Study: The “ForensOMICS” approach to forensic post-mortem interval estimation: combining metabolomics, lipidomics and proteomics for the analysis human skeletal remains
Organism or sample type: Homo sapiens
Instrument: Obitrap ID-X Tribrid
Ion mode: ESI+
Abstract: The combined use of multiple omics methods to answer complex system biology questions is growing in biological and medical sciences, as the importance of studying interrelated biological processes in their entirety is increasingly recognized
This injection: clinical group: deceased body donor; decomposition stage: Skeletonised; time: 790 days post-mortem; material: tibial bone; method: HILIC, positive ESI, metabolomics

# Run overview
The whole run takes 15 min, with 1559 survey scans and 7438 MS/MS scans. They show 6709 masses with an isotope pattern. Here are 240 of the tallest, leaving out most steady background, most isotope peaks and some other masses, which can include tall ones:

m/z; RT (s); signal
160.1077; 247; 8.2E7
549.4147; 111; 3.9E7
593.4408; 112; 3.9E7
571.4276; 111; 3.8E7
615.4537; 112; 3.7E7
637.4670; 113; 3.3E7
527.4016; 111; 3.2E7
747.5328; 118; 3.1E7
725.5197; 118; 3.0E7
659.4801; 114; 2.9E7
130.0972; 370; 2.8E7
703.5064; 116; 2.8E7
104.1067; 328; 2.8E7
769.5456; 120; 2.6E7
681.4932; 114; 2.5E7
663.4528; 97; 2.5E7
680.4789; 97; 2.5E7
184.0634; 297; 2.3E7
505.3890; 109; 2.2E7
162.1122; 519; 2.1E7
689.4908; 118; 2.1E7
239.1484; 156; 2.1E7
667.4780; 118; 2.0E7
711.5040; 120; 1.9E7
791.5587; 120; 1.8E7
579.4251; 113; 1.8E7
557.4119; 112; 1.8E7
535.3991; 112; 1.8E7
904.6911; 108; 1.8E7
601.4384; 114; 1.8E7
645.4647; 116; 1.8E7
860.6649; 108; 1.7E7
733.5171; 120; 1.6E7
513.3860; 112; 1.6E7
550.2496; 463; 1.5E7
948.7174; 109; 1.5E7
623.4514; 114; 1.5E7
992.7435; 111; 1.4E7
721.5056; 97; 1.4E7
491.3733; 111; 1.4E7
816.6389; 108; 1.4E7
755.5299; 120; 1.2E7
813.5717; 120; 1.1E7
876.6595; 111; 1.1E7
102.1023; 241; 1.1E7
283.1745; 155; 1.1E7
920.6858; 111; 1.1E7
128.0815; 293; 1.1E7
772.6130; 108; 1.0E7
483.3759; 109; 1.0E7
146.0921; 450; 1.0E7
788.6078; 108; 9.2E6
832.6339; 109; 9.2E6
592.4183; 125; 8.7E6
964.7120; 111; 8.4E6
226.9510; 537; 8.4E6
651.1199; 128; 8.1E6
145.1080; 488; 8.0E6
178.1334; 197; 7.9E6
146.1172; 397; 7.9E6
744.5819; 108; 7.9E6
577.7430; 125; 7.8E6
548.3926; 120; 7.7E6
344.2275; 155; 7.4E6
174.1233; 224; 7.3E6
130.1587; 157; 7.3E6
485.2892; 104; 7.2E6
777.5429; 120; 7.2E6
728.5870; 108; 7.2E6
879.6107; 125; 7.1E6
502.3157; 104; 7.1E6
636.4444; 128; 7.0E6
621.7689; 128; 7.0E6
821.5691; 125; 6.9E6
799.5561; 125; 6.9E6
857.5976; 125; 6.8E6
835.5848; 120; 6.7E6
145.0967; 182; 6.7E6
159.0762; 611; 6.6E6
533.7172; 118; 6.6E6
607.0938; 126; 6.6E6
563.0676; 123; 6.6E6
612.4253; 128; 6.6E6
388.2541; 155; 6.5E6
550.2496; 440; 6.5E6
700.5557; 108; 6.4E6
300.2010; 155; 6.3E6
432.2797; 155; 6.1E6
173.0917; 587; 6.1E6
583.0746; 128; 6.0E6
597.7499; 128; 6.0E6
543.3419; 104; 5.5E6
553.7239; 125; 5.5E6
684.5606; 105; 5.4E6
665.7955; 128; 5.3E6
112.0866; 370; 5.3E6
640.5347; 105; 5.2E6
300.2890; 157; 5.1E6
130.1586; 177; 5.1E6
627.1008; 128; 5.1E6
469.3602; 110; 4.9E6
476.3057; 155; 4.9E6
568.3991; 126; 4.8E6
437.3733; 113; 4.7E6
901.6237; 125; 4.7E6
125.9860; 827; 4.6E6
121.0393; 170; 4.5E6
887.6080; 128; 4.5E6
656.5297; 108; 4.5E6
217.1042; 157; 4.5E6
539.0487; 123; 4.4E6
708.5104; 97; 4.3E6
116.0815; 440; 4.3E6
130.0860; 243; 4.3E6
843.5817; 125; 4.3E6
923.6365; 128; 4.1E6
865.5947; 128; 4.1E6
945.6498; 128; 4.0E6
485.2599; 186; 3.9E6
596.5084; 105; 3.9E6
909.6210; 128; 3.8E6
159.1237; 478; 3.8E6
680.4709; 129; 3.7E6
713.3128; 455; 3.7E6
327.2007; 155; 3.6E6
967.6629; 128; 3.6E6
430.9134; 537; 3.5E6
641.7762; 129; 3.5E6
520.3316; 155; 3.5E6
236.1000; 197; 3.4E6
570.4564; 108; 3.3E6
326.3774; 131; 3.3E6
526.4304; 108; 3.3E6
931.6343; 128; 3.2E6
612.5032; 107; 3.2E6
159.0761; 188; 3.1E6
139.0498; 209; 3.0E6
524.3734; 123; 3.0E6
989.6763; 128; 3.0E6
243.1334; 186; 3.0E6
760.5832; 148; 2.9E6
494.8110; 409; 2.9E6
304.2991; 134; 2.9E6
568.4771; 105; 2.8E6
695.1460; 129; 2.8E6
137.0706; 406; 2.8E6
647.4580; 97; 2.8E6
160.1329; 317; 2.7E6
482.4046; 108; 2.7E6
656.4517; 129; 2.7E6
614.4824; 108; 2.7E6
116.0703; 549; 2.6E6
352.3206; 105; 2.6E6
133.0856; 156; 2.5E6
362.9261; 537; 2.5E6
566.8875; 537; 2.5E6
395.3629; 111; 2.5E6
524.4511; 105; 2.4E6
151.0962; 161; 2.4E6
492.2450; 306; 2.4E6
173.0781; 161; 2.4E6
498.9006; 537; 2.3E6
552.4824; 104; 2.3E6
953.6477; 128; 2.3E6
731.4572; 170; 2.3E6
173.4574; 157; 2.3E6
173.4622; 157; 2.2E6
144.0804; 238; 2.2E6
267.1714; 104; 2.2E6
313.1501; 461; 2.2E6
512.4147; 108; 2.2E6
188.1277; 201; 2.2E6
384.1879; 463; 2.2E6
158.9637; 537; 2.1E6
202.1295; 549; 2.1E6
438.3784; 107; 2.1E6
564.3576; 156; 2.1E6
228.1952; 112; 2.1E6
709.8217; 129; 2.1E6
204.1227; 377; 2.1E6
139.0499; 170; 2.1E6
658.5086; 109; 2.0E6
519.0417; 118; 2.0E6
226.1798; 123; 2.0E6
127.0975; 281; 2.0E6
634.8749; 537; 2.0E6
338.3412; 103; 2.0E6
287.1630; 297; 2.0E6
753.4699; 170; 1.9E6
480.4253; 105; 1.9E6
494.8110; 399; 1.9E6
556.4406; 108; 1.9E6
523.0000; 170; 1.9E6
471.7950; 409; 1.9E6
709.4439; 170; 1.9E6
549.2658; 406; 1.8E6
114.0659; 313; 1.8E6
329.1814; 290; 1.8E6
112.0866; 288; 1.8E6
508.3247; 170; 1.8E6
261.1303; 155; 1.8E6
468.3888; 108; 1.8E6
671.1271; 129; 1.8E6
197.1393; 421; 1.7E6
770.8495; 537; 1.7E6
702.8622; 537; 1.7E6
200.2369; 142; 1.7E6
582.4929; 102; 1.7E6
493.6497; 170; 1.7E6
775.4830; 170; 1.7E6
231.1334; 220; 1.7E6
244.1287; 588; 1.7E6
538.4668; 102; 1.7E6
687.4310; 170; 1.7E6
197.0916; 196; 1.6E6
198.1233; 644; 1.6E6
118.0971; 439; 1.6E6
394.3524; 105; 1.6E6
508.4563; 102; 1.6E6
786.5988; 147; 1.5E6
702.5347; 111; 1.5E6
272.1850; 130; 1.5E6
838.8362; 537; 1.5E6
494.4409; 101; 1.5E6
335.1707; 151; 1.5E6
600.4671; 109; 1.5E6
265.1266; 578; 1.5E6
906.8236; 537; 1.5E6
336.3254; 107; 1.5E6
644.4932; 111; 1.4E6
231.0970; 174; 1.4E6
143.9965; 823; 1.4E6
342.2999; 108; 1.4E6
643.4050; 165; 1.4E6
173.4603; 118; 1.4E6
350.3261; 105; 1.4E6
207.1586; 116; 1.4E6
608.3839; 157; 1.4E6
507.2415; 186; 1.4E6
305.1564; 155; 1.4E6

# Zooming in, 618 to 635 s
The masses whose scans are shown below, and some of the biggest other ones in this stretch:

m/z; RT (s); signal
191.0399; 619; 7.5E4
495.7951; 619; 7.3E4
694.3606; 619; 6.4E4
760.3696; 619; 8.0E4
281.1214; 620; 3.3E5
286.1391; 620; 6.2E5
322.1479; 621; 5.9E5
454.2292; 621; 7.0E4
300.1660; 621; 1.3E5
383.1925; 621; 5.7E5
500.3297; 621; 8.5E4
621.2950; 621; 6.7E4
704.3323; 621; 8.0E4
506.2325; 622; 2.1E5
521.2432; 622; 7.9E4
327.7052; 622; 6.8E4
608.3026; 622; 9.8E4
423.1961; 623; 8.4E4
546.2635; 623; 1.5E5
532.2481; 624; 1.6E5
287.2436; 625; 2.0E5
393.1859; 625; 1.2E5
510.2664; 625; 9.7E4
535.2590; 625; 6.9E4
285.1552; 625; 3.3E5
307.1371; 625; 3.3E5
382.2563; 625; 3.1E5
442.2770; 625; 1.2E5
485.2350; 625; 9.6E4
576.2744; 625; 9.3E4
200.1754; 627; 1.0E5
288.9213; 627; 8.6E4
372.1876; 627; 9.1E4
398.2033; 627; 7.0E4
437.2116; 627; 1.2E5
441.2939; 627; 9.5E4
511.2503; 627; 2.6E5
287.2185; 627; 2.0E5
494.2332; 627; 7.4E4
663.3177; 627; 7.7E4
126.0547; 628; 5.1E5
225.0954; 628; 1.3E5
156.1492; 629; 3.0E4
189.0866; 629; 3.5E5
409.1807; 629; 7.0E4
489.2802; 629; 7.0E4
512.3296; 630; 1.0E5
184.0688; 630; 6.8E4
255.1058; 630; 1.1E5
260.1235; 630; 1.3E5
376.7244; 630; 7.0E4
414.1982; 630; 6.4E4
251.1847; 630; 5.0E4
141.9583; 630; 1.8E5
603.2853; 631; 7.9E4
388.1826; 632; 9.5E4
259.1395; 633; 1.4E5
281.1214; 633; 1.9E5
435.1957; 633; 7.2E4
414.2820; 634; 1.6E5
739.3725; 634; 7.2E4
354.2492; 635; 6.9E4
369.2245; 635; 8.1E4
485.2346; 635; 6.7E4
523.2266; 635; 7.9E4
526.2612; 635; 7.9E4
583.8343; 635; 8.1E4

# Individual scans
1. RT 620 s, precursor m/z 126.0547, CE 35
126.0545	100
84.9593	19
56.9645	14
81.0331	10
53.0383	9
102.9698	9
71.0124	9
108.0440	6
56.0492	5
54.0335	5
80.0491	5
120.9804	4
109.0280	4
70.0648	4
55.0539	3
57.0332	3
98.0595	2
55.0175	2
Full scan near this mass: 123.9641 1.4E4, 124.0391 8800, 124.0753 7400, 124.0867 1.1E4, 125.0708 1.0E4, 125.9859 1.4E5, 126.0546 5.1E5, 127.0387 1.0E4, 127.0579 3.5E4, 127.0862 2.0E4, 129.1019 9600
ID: Likely formula C6H7NO2 ([M+H]+, ion C6H8NO2+). (p = 0.80).
Possible structures for C6H7NO2 [M+H]+ (probability): 7-methyl-4H-1,4-oxazepin-5-one, CC1=CC(=O)NC=CO1 (0.09); 2-methyl-4H-1,4-oxazepin-5-one, CC1=CNC(=O)C=CO1 (0.06); Cc1occc(=O)c1N (in silico) (0.04); 2-methyl-1,4-oxazepin-6-ol, CC1=CN=CC(O)=CO1 (0.03); Cc1c(N)occc1=O (in silico) (0.03); not listed (0.75)
Annotated peaks: 126.0545: C6H8NO2+ precursor; 109.0280: C6H5O2+ loss of NH3; 108.0440: C6H6NO+ loss of H2O; 98.0595: C5H8NO+ loss of CO; 81.0331: C5H5O+ loss of CH3NO; 80.0491: C5H6N+ loss of CH2O2; 71.0124: C3H3O2+ loss of C3H5N; 70.0648: C4H8N+ loss of C2O2; 57.0332: C3H5O+ loss of C3H3NO; 56.0492: C3H6N+ loss of C3H2O2; 55.0539: C4H7+ loss of C2HNO2; 55.0175: C3H3O+ loss of C3H5NO; 54.0335: C3H4N+ loss of C3H4O2; 53.0383: C4H5+ loss of C2H3NO2

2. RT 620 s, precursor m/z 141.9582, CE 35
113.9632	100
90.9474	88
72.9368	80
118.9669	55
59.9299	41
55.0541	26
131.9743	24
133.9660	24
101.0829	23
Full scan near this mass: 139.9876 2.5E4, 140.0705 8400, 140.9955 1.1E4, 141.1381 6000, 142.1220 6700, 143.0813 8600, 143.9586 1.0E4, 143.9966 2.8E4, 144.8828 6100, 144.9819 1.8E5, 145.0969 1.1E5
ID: Reads as inorganic or metal-containing ion. (p = 0.80)

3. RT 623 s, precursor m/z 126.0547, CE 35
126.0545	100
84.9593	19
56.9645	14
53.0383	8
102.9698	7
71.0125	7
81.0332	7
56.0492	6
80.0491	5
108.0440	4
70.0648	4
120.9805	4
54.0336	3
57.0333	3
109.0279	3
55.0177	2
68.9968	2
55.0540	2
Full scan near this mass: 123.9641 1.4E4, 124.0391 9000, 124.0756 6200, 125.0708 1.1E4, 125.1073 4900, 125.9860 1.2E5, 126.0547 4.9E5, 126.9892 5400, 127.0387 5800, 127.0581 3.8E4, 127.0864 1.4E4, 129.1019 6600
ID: Likely formula C6H7NO2 ([M+H]+, ion C6H8NO2+). (p = 0.80).
Possible structures for C6H7NO2 [M+H]+ (probability): 7-methyl-4H-1,4-oxazepin-5-one, CC1=CC(=O)NC=CO1 (0.09); 2-methyl-4H-1,4-oxazepin-5-one, CC1=CNC(=O)C=CO1 (0.06); Cc1occc(=O)c1N (in silico) (0.04); 2-methyl-1,4-oxazepin-6-ol, CC1=CN=CC(O)=CO1 (0.03); Cc1c(N)occc1=O (in silico) (0.03); not listed (0.75)
Annotated peaks: 126.0545: C6H8NO2+ precursor; 109.0279: C6H5O2+ loss of NH3; 108.0440: C6H6NO+ loss of H2O; 81.0332: C5H5O+ loss of CH3NO; 80.0491: C5H6N+ loss of CH2O2; 71.0125: C3H3O2+ loss of C3H5N; 70.0648: C4H8N+ loss of C2O2; 68.9968: C3HO2+ loss of C3H7N; 57.0333: C3H5O+ loss of C3H3NO; 56.0492: C3H6N+ loss of C3H2O2; 55.0540: C4H7+ loss of C2HNO2; 55.0177: C3H3O+ loss of C3H5NO; 54.0336: C3H4N+ loss of C3H4O2; 53.0383: C4H5+ loss of C2H3NO2

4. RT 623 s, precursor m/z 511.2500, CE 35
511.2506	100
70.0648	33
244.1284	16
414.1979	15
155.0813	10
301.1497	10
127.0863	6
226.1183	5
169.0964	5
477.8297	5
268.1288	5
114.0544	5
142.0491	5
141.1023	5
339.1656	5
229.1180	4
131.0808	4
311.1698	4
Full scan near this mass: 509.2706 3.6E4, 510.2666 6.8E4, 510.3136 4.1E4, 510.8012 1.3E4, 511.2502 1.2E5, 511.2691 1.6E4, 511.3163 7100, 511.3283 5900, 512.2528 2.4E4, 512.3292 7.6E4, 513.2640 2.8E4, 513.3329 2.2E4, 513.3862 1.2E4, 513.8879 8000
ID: Likely formula C22H34N6O8 ([M+H]+, ion C22H35N6O8+). (p = 0.94).
Possible structures for C22H34N6O8 [M+H]+ (probability): CC(NC(=O)C1CCCN1C(=O)CNC(=O)C1CC(O)CN1C(=O)C1CCCN1)C(=O)NCC(=O)O (in silico) (0.16); not listed (0.84)
Annotated peaks: 511.2506: C22H35N6O8+ precursor; 339.1656: C15H23N4O5+; 301.1497: C12H21N4O5+; 268.1288: C12H18N3O4+; 244.1284: C10H18N3O4+; 226.1183: C10H16N3O3+; 169.0964: C8H13N2O2+; 155.0813: C7H11N2O2+; 142.0491: C6H8NO3+; 141.1023: C7H13N2O+; 131.0808: C5H11N2O2+; 127.0863: C6H11N2O+; 114.0544: C5H8NO2+; 70.0648: C4H8N+

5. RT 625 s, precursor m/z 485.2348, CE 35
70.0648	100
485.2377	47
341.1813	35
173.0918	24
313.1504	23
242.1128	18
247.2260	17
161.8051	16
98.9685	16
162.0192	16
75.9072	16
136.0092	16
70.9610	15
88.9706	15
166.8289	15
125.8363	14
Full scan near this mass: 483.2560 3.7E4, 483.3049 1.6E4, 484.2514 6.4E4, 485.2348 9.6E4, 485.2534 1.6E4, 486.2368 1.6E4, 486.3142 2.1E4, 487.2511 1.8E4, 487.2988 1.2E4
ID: Tentative composition C20H33N6O8+. The call may need more than this one scan. (p = 0.62).
Annotated peaks: 485.2377: C20H33N6O8+ precursor; 341.1813: C15H25N4O5+; 242.1128: C10H16N3O4+; 173.0918: C7H13N2O3+; 70.0648: C4H8N+

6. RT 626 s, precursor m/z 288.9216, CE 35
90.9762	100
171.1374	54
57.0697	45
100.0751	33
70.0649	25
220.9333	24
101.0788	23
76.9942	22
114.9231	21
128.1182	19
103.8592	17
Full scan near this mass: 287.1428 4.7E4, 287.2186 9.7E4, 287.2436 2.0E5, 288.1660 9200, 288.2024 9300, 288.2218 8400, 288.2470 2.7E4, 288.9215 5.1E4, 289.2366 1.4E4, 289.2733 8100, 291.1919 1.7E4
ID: Formula: undetermined. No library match.

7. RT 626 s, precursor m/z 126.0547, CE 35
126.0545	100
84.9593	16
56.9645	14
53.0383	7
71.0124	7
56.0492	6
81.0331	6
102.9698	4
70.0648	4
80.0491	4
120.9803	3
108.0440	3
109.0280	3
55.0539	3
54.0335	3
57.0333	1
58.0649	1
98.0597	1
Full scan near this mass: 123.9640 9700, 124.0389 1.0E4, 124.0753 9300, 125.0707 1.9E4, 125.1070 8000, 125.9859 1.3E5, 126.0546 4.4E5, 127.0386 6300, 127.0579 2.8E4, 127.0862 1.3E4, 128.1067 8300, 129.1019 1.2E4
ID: Likely formula C6H7NO2 ([M+H]+, ion C6H8NO2+). (p = 0.80).
Possible structures for C6H7NO2 [M+H]+ (probability): 7-methyl-4H-1,4-oxazepin-5-one, CC1=CC(=O)NC=CO1 (0.09); 2-methyl-4H-1,4-oxazepin-5-one, CC1=CNC(=O)C=CO1 (0.06); Cc1occc(=O)c1N (in silico) (0.04); 2-methyl-1,4-oxazepin-6-ol, CC1=CN=CC(O)=CO1 (0.03); Cc1c(N)occc1=O (in silico) (0.03); not listed (0.75)
Annotated peaks: 126.0545: C6H8NO2+ precursor; 109.0280: C6H5O2+ loss of NH3; 108.0440: C6H6NO+ loss of H2O; 98.0597: C5H8NO+ loss of CO; 81.0331: C5H5O+ loss of CH3NO; 80.0491: C5H6N+ loss of CH2O2; 71.0124: C3H3O2+ loss of C3H5N; 70.0648: C4H8N+ loss of C2O2; 57.0333: C3H5O+ loss of C3H3NO; 56.0492: C3H6N+ loss of C3H2O2; 55.0539: C4H7+ loss of C2HNO2; 54.0335: C3H4N+ loss of C3H4O2; 53.0383: C4H5+ loss of C2H3NO2

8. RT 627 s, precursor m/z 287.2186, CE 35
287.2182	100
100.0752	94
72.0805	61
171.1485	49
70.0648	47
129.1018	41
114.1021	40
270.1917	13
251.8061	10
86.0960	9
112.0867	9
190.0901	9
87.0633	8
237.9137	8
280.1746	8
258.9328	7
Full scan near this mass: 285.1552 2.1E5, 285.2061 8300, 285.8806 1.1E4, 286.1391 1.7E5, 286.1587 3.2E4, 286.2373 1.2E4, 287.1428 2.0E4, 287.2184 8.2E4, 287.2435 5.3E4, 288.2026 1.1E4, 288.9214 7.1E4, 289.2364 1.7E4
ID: Likely formula C12H26N6O2 ([M+H]+, ion C12H27N6O2+). (p = 0.83).
Possible structures for C12H26N6O2 [M+H]+ (probability): CC(C)C(NC(=O)CN)C(=O)NCCCCN=C(N)N (in silico) (0.19); not listed (0.81)
Annotated peaks: 287.2182: C12H27N6O2+ precursor; 270.1917: C12H24N5O2+ loss of NH3; 171.1485: C9H19N2O+; 129.1018: C6H13N2O+; 114.1021: C5H12N3+; 112.0867: C5H10N3+; 100.0752: C5H10NO+; 86.0960: C5H12N+; 72.0805: C4H10N+; 70.0648: C4H8N+

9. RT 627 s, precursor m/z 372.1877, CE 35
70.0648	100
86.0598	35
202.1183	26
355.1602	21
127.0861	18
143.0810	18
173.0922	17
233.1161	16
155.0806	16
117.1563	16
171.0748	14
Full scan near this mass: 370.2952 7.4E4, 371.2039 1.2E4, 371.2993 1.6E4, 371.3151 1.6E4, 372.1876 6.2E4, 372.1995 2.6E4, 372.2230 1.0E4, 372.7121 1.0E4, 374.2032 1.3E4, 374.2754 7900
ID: Precursor loses NH3 to 355.1602. Formula: undetermined. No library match.

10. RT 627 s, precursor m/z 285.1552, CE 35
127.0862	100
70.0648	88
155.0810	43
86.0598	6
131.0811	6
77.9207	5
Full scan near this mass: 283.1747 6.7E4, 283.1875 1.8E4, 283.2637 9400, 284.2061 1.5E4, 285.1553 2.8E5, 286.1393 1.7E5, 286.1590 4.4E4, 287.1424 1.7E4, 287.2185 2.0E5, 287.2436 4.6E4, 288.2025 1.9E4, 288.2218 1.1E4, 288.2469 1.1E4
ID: Ion formula C12H21N4O4+; adduct and structure open. (p = 1.00). Class: Carboxylic acids and derivatives. May be an in-source fragment.
Annotated peaks: 155.0810: C7H11N2O2+; 131.0811: C5H11N2O2+; 127.0862: C6H11N2O+; 86.0598: C4H8NO+; 70.0648: C4H8N+

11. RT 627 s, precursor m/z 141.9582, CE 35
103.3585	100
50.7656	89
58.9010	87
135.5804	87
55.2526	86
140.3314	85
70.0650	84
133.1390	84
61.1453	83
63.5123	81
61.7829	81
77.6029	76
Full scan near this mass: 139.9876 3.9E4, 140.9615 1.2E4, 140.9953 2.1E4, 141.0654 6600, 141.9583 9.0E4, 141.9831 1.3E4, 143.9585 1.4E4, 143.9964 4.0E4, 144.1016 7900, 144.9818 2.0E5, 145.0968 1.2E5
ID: Reads as inorganic or metal-containing ion. A better scan would help confirm this. (p = 0.78)

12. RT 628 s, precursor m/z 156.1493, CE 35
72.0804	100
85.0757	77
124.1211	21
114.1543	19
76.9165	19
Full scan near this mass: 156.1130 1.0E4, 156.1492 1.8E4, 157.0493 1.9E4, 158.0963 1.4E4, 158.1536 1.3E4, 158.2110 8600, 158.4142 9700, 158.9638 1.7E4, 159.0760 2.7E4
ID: Likely formula C8H17N3 ([M+H]+, ion C8H18N3+). (p = 0.78).
Annotated peaks: 85.0757: C4H9N2+ loss of C4H9N; 72.0804: C4H10N+ loss of C4H8N2

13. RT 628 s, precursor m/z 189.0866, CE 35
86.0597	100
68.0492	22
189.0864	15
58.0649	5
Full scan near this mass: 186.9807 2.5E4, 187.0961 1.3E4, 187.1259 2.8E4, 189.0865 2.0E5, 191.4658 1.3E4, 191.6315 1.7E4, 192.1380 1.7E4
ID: Likely formula C7H12N2O4 ([M+H]+, ion C7H13N2O4+). (p = 1.00).
Possible structures for C7H12N2O4 [M+H]+ (probability): O=C(O)CNC(=O)C1CC(O)CN1 (0.46); not listed (0.54)
Annotated peaks: 189.0864: C7H13N2O4+ precursor; 86.0597: C4H8NO+; 68.0492: C4H6N+; 58.0649: C3H8N+

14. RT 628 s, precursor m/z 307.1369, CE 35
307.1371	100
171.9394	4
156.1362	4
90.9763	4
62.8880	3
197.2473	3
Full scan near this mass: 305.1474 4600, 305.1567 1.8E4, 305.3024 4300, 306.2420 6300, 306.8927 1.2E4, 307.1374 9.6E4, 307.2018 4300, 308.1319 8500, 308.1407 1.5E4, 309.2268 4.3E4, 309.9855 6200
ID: Ion formula C12H20N4NaO4+; adduct and structure open. Another ion of the same compound would help confirm this.

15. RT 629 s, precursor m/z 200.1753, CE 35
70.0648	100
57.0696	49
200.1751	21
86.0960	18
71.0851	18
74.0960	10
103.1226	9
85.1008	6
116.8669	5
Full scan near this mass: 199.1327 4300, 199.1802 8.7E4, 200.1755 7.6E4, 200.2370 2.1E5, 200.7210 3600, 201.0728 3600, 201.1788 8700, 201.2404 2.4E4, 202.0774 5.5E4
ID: Likely formula C10H21N3O ([M+H]+, ion C10H22N3O+). (p = 0.89) The spectrum may be mixed.
Possible structures for C10H21N3O [M+H]+ (probability): N-(5-aminopentyl)pyrrolidine-2-carboxamide, NCCCCCNC(=O)C1CCCN1 (in silico) (0.20); not listed (0.80)
Annotated peaks: 200.1751: C10H22N3O+ precursor; 103.1226: C5H15N2+ loss of C5H7NO; 86.0960: C5H12N+; 85.1008: C6H13+; 74.0960: C4H12N+; 71.0851: C5H11+; 70.0648: C4H8N+; 57.0696: C4H9+

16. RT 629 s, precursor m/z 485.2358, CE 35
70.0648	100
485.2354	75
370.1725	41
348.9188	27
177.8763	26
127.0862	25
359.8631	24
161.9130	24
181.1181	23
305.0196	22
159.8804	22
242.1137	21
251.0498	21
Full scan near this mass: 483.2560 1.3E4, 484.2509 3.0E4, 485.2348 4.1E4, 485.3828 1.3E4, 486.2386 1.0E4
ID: Formula: undetermined. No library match.

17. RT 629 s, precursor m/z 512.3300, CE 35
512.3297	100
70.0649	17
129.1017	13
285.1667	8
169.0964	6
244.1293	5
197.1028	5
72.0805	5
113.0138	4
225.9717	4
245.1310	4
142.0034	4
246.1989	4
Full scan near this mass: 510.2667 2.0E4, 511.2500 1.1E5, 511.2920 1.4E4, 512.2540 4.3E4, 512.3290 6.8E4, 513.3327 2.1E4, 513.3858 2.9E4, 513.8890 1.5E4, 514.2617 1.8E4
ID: Tentative composition C38H42N+. May be an in-source fragment.

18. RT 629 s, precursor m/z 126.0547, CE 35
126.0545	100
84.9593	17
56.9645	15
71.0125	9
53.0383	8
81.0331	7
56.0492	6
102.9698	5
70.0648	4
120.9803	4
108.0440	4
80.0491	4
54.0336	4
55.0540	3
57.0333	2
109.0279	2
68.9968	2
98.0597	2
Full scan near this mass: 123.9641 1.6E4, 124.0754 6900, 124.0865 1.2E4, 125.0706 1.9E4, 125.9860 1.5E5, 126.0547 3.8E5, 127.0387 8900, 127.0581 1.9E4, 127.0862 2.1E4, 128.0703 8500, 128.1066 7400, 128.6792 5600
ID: Likely formula C6H7NO2 ([M+H]+, ion C6H8NO2+). (p = 0.80).
Possible structures for C6H7NO2 [M+H]+ (probability): 7-methyl-4H-1,4-oxazepin-5-one, CC1=CC(=O)NC=CO1 (0.09); 2-methyl-4H-1,4-oxazepin-5-one, CC1=CNC(=O)C=CO1 (0.06); Cc1occc(=O)c1N (in silico) (0.04); 2-methyl-1,4-oxazepin-6-ol, CC1=CN=CC(O)=CO1 (0.03); Cc1c(N)occc1=O (in silico) (0.03); not listed (0.75)
Annotated peaks: 126.0545: C6H8NO2+ precursor; 109.0279: C6H5O2+ loss of NH3; 108.0440: C6H6NO+ loss of H2O; 98.0597: C5H8NO+ loss of CO; 81.0331: C5H5O+ loss of CH3NO; 80.0491: C5H6N+ loss of CH2O2; 71.0125: C3H3O2+ loss of C3H5N; 70.0648: C4H8N+ loss of C2O2; 68.9968: C3HO2+ loss of C3H7N; 57.0333: C3H5O+ loss of C3H3NO; 56.0492: C3H6N+ loss of C3H2O2; 55.0540: C4H7+ loss of C2HNO2; 54.0336: C3H4N+ loss of C3H4O2; 53.0383: C4H5+ loss of C2H3NO2

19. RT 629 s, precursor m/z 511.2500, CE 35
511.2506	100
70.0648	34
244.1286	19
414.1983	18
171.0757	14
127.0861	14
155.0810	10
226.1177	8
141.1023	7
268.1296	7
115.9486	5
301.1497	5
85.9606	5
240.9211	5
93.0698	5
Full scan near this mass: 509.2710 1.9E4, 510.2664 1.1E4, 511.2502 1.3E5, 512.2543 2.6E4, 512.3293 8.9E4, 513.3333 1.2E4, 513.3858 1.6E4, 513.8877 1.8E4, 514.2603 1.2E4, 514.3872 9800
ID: Likely formula C22H34N6O8 ([M+H]+, ion C22H35N6O8+). (p = 0.96).
Possible structures for C22H34N6O8 [M+H]+ (probability): CC(NC(=O)C1CCCN1C(=O)CNC(=O)C1CC(O)CN1C(=O)C1CCCN1)C(=O)NCC(=O)O (in silico) (0.16); not listed (0.84)
Annotated peaks: 511.2506: C22H35N6O8+ precursor; 301.1497: C12H21N4O5+; 268.1296: C14H20O5+•; 244.1286: C10H18N3O4+; 226.1177: C10H16N3O3+; 171.0757: C7H11N2O3+; 155.0810: C7H11N2O2+; 141.1023: C7H13N2O+; 127.0861: C6H11N2O+; 93.0698: C7H9+; 70.0648: C4H8N+

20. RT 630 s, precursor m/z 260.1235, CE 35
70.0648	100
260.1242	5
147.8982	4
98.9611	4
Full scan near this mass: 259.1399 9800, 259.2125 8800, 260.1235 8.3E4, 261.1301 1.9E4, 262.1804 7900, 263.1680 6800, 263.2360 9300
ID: Likely formula C10H17N3O5 ([M+H]+, ion C10H18N3O5+). A better scan would help confirm this. (p = 0.92).
Possible structures for C10H17N3O5 [M+H]+ (probability): CC(N)C(=O)N1CC(O)CC1C(=O)NCC(=O)O (0.22); not listed (0.78)
Annotated peaks: 260.1242: C10H18N3O5+ precursor; 70.0648: C4H8N+

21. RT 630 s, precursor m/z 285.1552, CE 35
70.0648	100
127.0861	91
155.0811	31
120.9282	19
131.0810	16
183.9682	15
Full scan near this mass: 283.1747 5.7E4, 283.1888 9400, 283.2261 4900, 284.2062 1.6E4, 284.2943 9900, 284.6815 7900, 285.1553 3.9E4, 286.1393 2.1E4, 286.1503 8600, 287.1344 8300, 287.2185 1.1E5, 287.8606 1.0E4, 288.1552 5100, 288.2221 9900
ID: Likely formula C12H20N4O4 ([M+H]+, ion C12H21N4O4+). (p = 0.99).
Possible structures for C12H20N4O4 [M+H]+ (probability): NCC(=O)N1CCCC1C(=O)N1CC(O)CC1C(N)=O (in silico) (0.14); not listed (0.86)
Annotated peaks: 155.0811: C7H11N2O2+; 131.0810: C5H11N2O2+; 127.0861: C6H11N2O+; 70.0648: C4H8N+

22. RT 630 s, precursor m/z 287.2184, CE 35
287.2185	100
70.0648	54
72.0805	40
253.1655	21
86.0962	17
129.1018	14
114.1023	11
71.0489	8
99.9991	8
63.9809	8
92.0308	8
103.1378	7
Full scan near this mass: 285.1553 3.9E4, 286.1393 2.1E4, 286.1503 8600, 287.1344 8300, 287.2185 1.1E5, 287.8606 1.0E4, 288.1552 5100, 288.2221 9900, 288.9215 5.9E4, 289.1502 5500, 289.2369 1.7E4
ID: Likely formula C12H26N6O2 ([M+H]+, ion C12H27N6O2+). (p = 0.77).
Annotated peaks: 287.2185: C12H27N6O2+ precursor; 129.1018: C6H13N2O+; 114.1023: C5H12N3+; 86.0962: C5H12N+; 72.0805: C4H10N+; 71.0489: C4H7O+; 70.0648: C4H8N+

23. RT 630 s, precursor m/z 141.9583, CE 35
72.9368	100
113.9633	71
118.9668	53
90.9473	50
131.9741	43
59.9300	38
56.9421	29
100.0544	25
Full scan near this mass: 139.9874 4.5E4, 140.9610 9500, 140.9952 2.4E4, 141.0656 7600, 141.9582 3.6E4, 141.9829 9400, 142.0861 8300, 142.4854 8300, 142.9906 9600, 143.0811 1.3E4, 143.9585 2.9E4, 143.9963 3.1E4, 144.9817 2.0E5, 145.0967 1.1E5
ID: Reads as inorganic or metal-containing ion. (p = 0.80)

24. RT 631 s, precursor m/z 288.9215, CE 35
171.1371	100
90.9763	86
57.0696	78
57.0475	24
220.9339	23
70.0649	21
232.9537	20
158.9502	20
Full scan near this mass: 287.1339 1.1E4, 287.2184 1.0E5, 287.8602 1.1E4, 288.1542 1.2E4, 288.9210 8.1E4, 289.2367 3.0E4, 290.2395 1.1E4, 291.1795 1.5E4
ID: Formula: undetermined. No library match.

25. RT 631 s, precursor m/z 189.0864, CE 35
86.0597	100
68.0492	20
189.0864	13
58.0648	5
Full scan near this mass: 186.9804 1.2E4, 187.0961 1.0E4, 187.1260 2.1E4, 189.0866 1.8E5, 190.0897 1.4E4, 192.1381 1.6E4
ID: Likely formula C7H12N2O4 ([M+H]+, ion C7H13N2O4+). (p = 1.00). Class: Carboxylic acids and derivatives.
Possible structures for C7H12N2O4 [M+H]+ (probability): O=C(O)CNC(=O)C1CC(O)CN1 (0.46); not listed (0.54)
Annotated peaks: 189.0864: C7H13N2O4+ precursor; 86.0597: C4H8NO+; 68.0492: C4H6N+; 58.0648: C3H8N+

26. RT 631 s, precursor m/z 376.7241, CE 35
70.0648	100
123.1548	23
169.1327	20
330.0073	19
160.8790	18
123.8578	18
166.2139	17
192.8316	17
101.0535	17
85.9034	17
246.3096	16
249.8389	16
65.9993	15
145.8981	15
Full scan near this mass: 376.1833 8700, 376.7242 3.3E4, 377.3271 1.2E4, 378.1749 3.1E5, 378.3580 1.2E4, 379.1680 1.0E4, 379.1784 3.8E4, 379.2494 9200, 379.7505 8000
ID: Formula: undetermined. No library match.

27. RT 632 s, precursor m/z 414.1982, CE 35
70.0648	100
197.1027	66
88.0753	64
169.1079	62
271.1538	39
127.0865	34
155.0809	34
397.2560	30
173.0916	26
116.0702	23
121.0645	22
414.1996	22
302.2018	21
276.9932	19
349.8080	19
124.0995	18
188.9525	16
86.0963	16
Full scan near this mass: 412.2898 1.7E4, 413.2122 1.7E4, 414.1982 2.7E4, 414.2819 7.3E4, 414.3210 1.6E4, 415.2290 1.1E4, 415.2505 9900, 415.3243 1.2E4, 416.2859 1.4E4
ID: Formula: undetermined. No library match. The spectrum may be mixed.

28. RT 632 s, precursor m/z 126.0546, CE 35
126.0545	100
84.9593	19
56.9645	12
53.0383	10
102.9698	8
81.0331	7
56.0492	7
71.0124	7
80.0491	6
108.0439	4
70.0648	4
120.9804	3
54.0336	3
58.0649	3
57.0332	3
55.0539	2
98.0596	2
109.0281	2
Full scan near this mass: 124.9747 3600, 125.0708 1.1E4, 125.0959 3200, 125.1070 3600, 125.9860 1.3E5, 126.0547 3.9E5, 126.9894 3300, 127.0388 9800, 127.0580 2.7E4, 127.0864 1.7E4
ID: Likely formula C6H7NO2 ([M+H]+, ion C6H8NO2+). (p = 0.80).
Possible structures for C6H7NO2 [M+H]+ (probability): 7-methyl-4H-1,4-oxazepin-5-one, CC1=CC(=O)NC=CO1 (0.09); 2-methyl-4H-1,4-oxazepin-5-one, CC1=CNC(=O)C=CO1 (0.06); Cc1occc(=O)c1N (in silico) (0.04); 2-methyl-1,4-oxazepin-6-ol, CC1=CN=CC(O)=CO1 (0.03); Cc1c(N)occc1=O (in silico) (0.03); not listed (0.75)
Annotated peaks: 126.0545: C6H8NO2+ precursor; 109.0281: C6H5O2+ loss of NH3; 108.0439: C6H6NO+ loss of H2O; 98.0596: C5H8NO+ loss of CO; 81.0331: C5H5O+ loss of CH3NO; 80.0491: C5H6N+ loss of CH2O2; 71.0124: C3H3O2+ loss of C3H5N; 70.0648: C4H8N+ loss of C2O2; 57.0332: C3H5O+ loss of C3H3NO; 56.0492: C3H6N+ loss of C3H2O2; 55.0539: C4H7+ loss of C2HNO2; 54.0336: C3H4N+ loss of C3H4O2; 53.0383: C4H5+ loss of C2H3NO2

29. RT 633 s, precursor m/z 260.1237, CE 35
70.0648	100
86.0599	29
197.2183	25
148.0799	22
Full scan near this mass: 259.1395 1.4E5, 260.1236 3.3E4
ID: Tentative composition C10H18N3O5+. (p = 0.51).
Possible structures for C10H17N3O5 [M+H]+ (probability): Ser-Pro-Gly, NC(CO)C(=O)N1CCCC1C(=O)NCC(=O)O (0.10); not listed (0.90)
Annotated peaks: 86.0599: C4H8NO+; 70.0648: C4H8N+

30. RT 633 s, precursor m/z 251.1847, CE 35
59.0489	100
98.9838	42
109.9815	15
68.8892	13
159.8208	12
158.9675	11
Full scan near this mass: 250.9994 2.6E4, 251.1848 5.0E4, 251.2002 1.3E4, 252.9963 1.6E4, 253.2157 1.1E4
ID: Tentative composition C12H27O5+. (p = 0.51).
Possible structures for C12H26O5 [M+H]+ (probability): Tetrapropylene glycol, CC(O)COC(C)COC(C)COC(C)CO (0.42); not listed (0.58)
Annotated peaks: 59.0489: C3H7O+

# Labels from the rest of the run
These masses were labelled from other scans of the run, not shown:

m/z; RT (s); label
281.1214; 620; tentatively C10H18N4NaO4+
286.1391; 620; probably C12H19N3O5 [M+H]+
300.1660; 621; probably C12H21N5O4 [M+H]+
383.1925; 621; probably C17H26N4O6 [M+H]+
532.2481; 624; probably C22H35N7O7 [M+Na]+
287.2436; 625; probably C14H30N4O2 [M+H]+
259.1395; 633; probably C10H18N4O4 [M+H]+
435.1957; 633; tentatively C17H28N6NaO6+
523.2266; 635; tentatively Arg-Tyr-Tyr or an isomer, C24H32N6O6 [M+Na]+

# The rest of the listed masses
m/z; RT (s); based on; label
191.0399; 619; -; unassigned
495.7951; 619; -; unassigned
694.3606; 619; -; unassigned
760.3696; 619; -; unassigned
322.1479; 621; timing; probably [M+Na]+ of the molecule that gives 300.1660 (C12H21N5O4)
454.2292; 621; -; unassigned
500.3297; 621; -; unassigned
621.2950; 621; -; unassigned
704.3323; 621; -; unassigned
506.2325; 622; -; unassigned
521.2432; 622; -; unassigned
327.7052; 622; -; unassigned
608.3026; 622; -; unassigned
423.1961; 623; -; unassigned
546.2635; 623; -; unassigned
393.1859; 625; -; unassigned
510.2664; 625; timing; probably [M+H]+ of the molecule that gives 532.2481 (C22H35N7O7)
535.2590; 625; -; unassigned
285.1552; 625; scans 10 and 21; probably C12H20N4O4 [M+H]+
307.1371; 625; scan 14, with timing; probably [M+Na]+ of the molecule that gives 285.1552 (C12H20N4O4)
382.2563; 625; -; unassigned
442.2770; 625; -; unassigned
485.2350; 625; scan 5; tentatively C20H33N6O8+
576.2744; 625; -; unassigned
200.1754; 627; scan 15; probably C10H21N3O [M+H]+ (the spectrum may be mixed)
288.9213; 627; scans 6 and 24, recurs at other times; unassigned (perhaps background, or a peak's tail)
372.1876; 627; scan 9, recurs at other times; unassigned (perhaps background, or a peak's tail)
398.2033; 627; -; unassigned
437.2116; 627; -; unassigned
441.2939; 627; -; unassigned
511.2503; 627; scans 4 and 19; probably C22H34N6O8 [M+H]+
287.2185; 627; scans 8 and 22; probably C12H26N6O2 [M+H]+
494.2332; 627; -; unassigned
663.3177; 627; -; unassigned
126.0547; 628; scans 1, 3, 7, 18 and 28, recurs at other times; probably C6H7NO2 [M+H]+ (perhaps background, or a peak's tail)
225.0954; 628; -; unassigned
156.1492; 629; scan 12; probably C8H17N3 [M+H]+
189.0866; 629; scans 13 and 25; probably C7H12N2O4 [M+H]+
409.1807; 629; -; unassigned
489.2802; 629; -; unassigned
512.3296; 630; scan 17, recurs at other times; tentatively C38H42N+ (perhaps background, or a peak's tail)
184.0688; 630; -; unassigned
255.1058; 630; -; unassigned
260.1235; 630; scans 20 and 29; probably C10H17N3O5 [M+H]+
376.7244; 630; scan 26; unassigned
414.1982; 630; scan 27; unassigned
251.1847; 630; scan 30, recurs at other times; tentatively C12H27O5+ (perhaps background, or a peak's tail)
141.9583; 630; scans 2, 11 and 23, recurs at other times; probably an inorganic or metal-containing ion (perhaps background, or a peak's tail)
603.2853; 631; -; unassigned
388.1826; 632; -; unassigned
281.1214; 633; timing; probably [M+Na]+ of the molecule that gives 259.1395 (C10H18N4O4)
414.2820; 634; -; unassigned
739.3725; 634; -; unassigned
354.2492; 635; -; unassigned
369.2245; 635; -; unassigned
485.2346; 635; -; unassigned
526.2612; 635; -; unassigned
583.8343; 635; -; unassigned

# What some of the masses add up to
- At 621 s, 2 masses probably come from one molecule, C12H21N5O4: 300.1660 [M+H]+ and 322.1479 [M+Na]+.
- At 624 s, 2 masses probably come from one molecule, C22H35N7O7: 532.2481 [M+Na]+ and 510.2664 [M+H]+.
- At 625 s, 2 masses probably come from one molecule, C12H20N4O4: 285.1552 [M+H]+ and 307.1371 [M+Na]+.
- At 633 s, 2 masses probably come from one molecule, C10H18N4O4: 259.1395 [M+H]+ and 281.1214 [M+Na]+.